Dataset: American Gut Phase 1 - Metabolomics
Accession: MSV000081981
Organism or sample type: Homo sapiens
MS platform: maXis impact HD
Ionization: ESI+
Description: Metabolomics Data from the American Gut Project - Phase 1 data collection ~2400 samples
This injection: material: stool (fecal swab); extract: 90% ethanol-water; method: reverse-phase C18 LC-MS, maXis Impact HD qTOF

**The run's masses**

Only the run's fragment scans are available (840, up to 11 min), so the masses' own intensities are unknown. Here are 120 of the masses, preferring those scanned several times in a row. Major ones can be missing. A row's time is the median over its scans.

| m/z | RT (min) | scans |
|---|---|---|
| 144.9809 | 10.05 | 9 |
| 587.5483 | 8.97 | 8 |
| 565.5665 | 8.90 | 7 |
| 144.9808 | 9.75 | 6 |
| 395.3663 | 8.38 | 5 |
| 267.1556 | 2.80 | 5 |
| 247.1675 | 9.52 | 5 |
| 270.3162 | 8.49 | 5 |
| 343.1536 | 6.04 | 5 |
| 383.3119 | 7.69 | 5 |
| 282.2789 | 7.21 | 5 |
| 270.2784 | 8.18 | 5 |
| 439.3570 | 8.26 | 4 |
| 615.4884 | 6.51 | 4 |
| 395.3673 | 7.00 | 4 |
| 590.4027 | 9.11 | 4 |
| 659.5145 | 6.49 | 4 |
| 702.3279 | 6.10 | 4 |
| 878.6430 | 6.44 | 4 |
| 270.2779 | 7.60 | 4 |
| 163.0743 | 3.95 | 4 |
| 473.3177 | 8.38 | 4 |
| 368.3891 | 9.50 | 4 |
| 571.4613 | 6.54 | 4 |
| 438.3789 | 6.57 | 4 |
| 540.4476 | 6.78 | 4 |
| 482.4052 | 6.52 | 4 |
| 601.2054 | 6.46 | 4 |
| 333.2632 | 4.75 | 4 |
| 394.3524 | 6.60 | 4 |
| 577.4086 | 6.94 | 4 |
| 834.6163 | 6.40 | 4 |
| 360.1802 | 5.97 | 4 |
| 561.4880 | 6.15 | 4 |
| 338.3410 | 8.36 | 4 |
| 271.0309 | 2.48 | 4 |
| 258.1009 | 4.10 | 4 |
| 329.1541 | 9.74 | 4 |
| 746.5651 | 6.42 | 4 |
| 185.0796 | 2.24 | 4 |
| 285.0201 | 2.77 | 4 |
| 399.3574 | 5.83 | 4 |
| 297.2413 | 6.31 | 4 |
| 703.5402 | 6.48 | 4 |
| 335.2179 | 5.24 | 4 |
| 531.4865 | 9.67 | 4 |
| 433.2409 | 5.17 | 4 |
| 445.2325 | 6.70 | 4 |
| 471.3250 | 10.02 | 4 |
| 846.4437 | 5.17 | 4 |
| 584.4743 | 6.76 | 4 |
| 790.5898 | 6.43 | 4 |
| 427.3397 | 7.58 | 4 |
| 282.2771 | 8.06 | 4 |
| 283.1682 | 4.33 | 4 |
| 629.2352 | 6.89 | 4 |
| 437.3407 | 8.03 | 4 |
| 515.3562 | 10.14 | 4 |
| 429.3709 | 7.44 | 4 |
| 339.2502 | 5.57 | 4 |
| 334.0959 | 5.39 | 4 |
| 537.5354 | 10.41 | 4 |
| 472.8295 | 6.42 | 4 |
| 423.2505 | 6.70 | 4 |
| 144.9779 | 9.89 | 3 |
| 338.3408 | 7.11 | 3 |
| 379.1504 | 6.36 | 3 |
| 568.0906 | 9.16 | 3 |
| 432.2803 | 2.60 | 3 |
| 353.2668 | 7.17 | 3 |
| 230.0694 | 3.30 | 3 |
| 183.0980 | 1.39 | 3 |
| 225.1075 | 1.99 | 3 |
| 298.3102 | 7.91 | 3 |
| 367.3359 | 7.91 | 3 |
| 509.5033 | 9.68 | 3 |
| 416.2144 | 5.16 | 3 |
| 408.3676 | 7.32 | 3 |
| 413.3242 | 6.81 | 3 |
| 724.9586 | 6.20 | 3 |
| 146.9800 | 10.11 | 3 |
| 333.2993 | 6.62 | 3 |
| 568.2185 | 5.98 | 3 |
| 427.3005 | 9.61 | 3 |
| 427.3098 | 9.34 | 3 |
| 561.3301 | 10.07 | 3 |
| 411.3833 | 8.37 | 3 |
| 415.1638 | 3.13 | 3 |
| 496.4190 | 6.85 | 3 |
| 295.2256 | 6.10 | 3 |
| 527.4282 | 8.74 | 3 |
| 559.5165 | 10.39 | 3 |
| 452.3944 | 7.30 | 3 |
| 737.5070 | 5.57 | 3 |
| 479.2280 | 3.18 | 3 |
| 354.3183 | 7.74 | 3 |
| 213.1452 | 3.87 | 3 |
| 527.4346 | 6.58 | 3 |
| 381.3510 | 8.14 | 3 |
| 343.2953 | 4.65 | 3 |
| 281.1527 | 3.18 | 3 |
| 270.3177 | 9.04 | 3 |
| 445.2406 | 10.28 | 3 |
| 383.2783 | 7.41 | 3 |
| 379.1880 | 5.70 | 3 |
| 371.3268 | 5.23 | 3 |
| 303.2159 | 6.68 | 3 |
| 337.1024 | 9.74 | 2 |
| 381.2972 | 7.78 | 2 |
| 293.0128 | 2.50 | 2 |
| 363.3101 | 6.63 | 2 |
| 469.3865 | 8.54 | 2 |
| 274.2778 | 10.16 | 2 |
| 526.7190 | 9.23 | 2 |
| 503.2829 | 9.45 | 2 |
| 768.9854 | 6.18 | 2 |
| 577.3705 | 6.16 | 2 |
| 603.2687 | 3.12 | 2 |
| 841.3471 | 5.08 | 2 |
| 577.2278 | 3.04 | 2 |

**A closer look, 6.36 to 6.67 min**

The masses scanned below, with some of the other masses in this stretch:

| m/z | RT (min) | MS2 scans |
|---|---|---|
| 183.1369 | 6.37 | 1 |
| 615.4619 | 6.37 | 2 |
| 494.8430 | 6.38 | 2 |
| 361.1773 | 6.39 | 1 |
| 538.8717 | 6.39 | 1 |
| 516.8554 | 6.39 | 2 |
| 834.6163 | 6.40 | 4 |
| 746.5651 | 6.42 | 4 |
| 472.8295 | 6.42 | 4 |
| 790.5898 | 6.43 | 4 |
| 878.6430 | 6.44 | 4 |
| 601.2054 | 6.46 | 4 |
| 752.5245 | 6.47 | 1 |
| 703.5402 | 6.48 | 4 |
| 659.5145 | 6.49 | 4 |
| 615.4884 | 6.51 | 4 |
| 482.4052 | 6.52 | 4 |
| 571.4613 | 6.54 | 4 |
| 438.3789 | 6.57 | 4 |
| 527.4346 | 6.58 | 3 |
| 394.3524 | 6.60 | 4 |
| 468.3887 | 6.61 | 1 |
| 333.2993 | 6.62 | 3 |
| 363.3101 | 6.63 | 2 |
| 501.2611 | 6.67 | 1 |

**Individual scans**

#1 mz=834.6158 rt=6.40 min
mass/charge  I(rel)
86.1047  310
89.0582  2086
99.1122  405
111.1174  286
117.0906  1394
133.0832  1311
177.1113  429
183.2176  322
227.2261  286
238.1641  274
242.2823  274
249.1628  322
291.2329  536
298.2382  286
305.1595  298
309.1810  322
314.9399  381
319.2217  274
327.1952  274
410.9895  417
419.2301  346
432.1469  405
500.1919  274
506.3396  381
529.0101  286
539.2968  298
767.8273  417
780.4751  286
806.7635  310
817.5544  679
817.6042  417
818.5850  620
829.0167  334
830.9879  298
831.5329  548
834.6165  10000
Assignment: Tentative composition C41H88NO15+. A better scan would help confirm this.

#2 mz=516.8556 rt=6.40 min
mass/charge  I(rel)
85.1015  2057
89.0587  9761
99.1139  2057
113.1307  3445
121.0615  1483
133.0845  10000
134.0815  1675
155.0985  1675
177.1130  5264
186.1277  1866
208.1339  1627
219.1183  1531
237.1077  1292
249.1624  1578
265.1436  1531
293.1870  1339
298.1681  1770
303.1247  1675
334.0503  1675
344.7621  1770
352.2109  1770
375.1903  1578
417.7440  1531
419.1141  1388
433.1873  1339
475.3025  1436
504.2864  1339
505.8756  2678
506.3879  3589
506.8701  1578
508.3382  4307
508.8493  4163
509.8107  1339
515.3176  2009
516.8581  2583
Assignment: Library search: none. No formula scored well. Low-mass fragments fit 134.0815 C5H12NO3+, 89.0587 C4H9O2+, 85.1015 C6H13+. Possible markers: 89.0587 (polyethylene glycol unit).

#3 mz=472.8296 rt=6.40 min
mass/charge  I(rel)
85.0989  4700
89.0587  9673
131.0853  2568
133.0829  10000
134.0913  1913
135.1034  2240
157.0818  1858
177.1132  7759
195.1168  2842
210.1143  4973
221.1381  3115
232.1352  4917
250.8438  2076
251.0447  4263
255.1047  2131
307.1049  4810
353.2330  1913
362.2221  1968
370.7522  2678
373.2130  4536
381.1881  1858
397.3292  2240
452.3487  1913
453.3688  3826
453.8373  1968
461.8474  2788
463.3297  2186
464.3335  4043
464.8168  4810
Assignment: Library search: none. No formula scored well. Low-mass fragments fit 131.0853 C10H11+, 89.0587 C4H9O2+. Possible markers: 89.0587 (polyethylene glycol unit).

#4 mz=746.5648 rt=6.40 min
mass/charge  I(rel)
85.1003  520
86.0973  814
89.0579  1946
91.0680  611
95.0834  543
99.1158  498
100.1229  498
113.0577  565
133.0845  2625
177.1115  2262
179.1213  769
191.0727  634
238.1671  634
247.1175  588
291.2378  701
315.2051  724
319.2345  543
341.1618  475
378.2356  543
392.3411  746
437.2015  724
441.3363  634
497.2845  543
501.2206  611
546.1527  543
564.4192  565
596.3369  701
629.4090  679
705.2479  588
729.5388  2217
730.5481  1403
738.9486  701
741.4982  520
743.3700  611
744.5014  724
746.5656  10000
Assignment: Tentative composition C37H80NO13+. A better scan would help confirm this.

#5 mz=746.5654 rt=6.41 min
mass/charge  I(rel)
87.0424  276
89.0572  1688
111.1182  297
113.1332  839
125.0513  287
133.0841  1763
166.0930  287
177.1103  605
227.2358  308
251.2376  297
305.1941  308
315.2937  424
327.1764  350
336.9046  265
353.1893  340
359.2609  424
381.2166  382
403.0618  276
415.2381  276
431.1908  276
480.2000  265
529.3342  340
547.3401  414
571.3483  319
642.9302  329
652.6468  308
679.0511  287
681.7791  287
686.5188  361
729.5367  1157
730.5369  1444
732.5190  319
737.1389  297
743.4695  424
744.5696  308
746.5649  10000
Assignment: Tentative composition C37H80NO13+. A better scan would help confirm this.

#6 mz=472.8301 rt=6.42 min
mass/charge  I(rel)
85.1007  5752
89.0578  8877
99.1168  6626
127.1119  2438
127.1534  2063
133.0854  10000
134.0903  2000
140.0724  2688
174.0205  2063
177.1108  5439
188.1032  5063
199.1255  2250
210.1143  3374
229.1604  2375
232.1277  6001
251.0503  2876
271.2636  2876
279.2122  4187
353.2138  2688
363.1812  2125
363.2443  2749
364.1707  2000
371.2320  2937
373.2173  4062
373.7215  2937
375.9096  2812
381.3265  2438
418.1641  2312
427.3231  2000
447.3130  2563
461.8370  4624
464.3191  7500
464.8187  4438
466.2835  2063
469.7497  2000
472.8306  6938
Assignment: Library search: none. No formula scored well. Low-mass fragments fit 127.1119 C8H15O+, 99.1168 C7H15+, 85.1007 C6H13+.

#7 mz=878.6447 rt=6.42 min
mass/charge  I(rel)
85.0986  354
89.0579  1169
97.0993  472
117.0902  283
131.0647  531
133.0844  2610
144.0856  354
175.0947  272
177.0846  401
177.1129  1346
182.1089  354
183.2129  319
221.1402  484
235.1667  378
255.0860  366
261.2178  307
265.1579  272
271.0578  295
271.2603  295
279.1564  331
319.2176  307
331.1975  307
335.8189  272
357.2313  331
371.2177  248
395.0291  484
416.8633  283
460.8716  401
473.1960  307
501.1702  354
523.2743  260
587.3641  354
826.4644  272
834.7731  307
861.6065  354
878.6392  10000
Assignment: Tentative composition C43H92NO16+. A better scan would help confirm this.

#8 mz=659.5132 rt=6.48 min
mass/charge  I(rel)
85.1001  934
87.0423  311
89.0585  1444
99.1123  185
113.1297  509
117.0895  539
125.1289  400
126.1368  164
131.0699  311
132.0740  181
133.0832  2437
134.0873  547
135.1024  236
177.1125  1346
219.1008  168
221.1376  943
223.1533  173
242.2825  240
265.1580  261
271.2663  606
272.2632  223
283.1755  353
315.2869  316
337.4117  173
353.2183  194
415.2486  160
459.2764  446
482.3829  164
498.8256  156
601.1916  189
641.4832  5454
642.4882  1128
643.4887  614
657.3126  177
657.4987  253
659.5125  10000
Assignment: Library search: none. No formula scored well. Low-mass fragments fit 89.0585 C4H9O2+, 85.1001 C6H13+. Possible markers: 89.0585 (polyethylene glycol unit).

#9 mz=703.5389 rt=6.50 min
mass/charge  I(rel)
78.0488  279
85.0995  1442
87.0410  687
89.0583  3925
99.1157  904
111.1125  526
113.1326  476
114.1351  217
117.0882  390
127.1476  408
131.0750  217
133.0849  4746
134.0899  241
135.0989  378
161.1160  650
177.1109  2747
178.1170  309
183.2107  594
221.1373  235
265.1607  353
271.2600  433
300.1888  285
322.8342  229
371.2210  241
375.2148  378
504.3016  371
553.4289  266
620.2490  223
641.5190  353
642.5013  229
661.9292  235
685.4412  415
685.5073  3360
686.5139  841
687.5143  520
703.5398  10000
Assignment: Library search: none. No formula scored well. Neutral losses: NH3 to 686.5139. Low-mass fragments fit 127.1476 C9H19+, 113.1326 C8H17+, 99.1157 C7H15+.

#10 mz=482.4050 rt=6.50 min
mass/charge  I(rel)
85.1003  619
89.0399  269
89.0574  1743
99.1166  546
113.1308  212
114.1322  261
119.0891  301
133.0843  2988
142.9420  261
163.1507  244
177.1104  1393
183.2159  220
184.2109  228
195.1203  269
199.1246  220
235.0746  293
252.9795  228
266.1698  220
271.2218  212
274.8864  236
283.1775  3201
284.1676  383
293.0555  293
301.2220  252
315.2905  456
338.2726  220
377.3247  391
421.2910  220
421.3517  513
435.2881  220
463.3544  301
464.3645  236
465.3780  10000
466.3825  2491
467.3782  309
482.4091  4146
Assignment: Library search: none. No formula scored well. Neutral losses: NH3 to 465.3780. Low-mass fragments fit 99.1166 C7H15+, 85.1003 C6H13+.

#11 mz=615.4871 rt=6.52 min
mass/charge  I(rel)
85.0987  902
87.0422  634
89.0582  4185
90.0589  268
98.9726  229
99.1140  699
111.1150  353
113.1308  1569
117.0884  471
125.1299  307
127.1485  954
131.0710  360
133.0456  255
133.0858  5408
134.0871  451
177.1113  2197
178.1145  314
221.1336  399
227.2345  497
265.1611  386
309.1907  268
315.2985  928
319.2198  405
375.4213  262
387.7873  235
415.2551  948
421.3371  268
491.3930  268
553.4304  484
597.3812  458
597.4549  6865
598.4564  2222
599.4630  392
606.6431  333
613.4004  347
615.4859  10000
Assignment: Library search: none. No formula scored well. Low-mass fragments fit 133.0858 C6H13O3+, 131.0710 C6H11O3+, 127.1485 C9H19+. Possible markers: 133.0858 (polyethylene glycol unit).

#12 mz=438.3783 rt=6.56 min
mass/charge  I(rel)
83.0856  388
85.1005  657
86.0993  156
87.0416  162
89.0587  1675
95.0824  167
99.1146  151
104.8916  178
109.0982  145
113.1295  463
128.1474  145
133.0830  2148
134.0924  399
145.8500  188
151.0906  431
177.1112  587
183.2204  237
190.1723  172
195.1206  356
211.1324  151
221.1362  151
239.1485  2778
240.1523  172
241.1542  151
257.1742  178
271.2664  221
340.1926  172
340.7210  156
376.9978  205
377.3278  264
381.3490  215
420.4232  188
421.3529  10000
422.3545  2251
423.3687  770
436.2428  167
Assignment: Tentative composition C23H52NO6+. A better scan would help confirm this.
Possible structures for C23H48O6 [M+NH4]+ (probability):
2-[2-[2-[2-(2-tridecoxyethoxy)ethoxy]ethoxy]ethoxy]ethanol, CCCCCCCCCCCCCOCCOCCOCCOCCOCCO (0.27)
not listed (0.73)
Assigned peaks:
421.3529 = C23H49O6+ (loss of NH3)
239.1485 = C10H23O6+ (loss of C13H29N)
85.1005 = C6H13+

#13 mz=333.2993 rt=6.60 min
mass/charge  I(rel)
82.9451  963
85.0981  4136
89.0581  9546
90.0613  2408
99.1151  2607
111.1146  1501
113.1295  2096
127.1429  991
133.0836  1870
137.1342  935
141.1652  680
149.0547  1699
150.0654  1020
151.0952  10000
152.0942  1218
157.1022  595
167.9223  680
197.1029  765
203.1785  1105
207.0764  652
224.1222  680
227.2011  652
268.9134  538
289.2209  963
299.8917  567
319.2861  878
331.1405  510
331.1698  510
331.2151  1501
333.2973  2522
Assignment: Tentative composition C19H41O4+. A better scan would help confirm this. Some main peaks are unassigned, so the spectrum may be mixed.

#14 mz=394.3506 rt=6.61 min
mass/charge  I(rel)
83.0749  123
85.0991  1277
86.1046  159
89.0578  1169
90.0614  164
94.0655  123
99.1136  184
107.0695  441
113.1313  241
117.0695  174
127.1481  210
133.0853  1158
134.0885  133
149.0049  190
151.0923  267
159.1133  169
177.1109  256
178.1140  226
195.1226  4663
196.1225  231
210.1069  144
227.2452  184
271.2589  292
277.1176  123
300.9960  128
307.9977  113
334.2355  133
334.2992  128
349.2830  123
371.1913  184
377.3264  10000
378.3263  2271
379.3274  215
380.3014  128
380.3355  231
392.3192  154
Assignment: Likely formula C21H44O5 ([M+NH4]+, ion C21H48NO5+). Likely class: Organooxygen compounds.
Possible structures for C21H44O5 [M+NH4]+ (probability):
2-[2-[2-(2-tridecoxyethoxy)ethoxy]ethoxy]ethanol, CCCCCCCCCCCCCOCCOCCOCCOCCO (0.25)
2-[2-[2-[2-(11-methyldodecoxy)ethoxy]ethoxy]ethoxy]ethanol, CC(C)CCCCCCCCCCOCCOCCOCCOCCO (0.03)
not listed (0.72)
Assigned peaks:
377.3264 = C21H45O5+ (loss of NH3)
195.1226 = C8H19O5+ (loss of C13H29N)
107.0695 = C4H11O3+

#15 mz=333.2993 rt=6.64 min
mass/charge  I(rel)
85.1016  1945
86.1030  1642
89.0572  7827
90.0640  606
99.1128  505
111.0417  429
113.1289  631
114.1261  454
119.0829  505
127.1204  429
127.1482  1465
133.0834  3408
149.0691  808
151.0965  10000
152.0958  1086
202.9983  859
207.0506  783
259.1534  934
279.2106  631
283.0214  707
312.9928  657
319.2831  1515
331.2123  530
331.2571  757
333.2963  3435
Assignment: Tentatively 2-[2-(2-tridecoxyethoxy)ethoxy]ethanol, CCCCCCCCCCCCCOCCOCCOCCO or a related isomer (C19H40O4, [M+H]+). A better scan would help confirm this.
Assigned peaks:
333.2963 = C19H41O4+ precursor
319.2831 = C18H39O4+ (loss of CH2)
151.0965 = C6H15O4+ (loss of C13H26)
127.1482 = C9H19+
85.1016 = C6H13+

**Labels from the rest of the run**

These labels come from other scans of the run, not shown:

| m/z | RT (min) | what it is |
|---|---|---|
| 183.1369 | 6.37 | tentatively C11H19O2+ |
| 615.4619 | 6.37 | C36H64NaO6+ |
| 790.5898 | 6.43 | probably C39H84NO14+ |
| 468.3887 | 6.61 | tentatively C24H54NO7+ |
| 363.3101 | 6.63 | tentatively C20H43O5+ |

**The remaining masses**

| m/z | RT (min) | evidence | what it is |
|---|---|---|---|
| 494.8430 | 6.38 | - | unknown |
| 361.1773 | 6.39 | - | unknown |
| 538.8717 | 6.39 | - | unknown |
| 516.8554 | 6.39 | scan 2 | unknown |
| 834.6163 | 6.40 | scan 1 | tentatively C41H88NO15+ |
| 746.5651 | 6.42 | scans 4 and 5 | tentatively C37H80NO13+ |
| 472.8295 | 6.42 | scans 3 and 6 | unknown |
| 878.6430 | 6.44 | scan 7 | tentatively C43H92NO16+ |
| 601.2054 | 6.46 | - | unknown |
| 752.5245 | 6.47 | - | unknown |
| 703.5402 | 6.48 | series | probably an ethoxylated polymer, in a series with steps of C2H4O |
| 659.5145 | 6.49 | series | probably an ethoxylated polymer, in a series with steps of C2H4O |
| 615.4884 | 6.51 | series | probably an ethoxylated polymer, in a series with steps of C2H4O |
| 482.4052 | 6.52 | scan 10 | unknown |
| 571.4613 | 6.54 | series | probably an ethoxylated polymer, in a series with steps of C2H4O |
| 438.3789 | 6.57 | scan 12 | tentatively C23H52NO6+ |
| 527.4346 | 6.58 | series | probably an ethoxylated polymer, in a series with steps of C2H4O |
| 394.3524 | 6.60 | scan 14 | probably C21H44O5 [M+NH4]+ |
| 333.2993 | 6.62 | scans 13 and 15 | tentatively 2-[2-(2-tridecoxyethoxy)ethoxy]ethanol or an isomer, C19H40O4 [M+H]+, usually a lab contaminant |
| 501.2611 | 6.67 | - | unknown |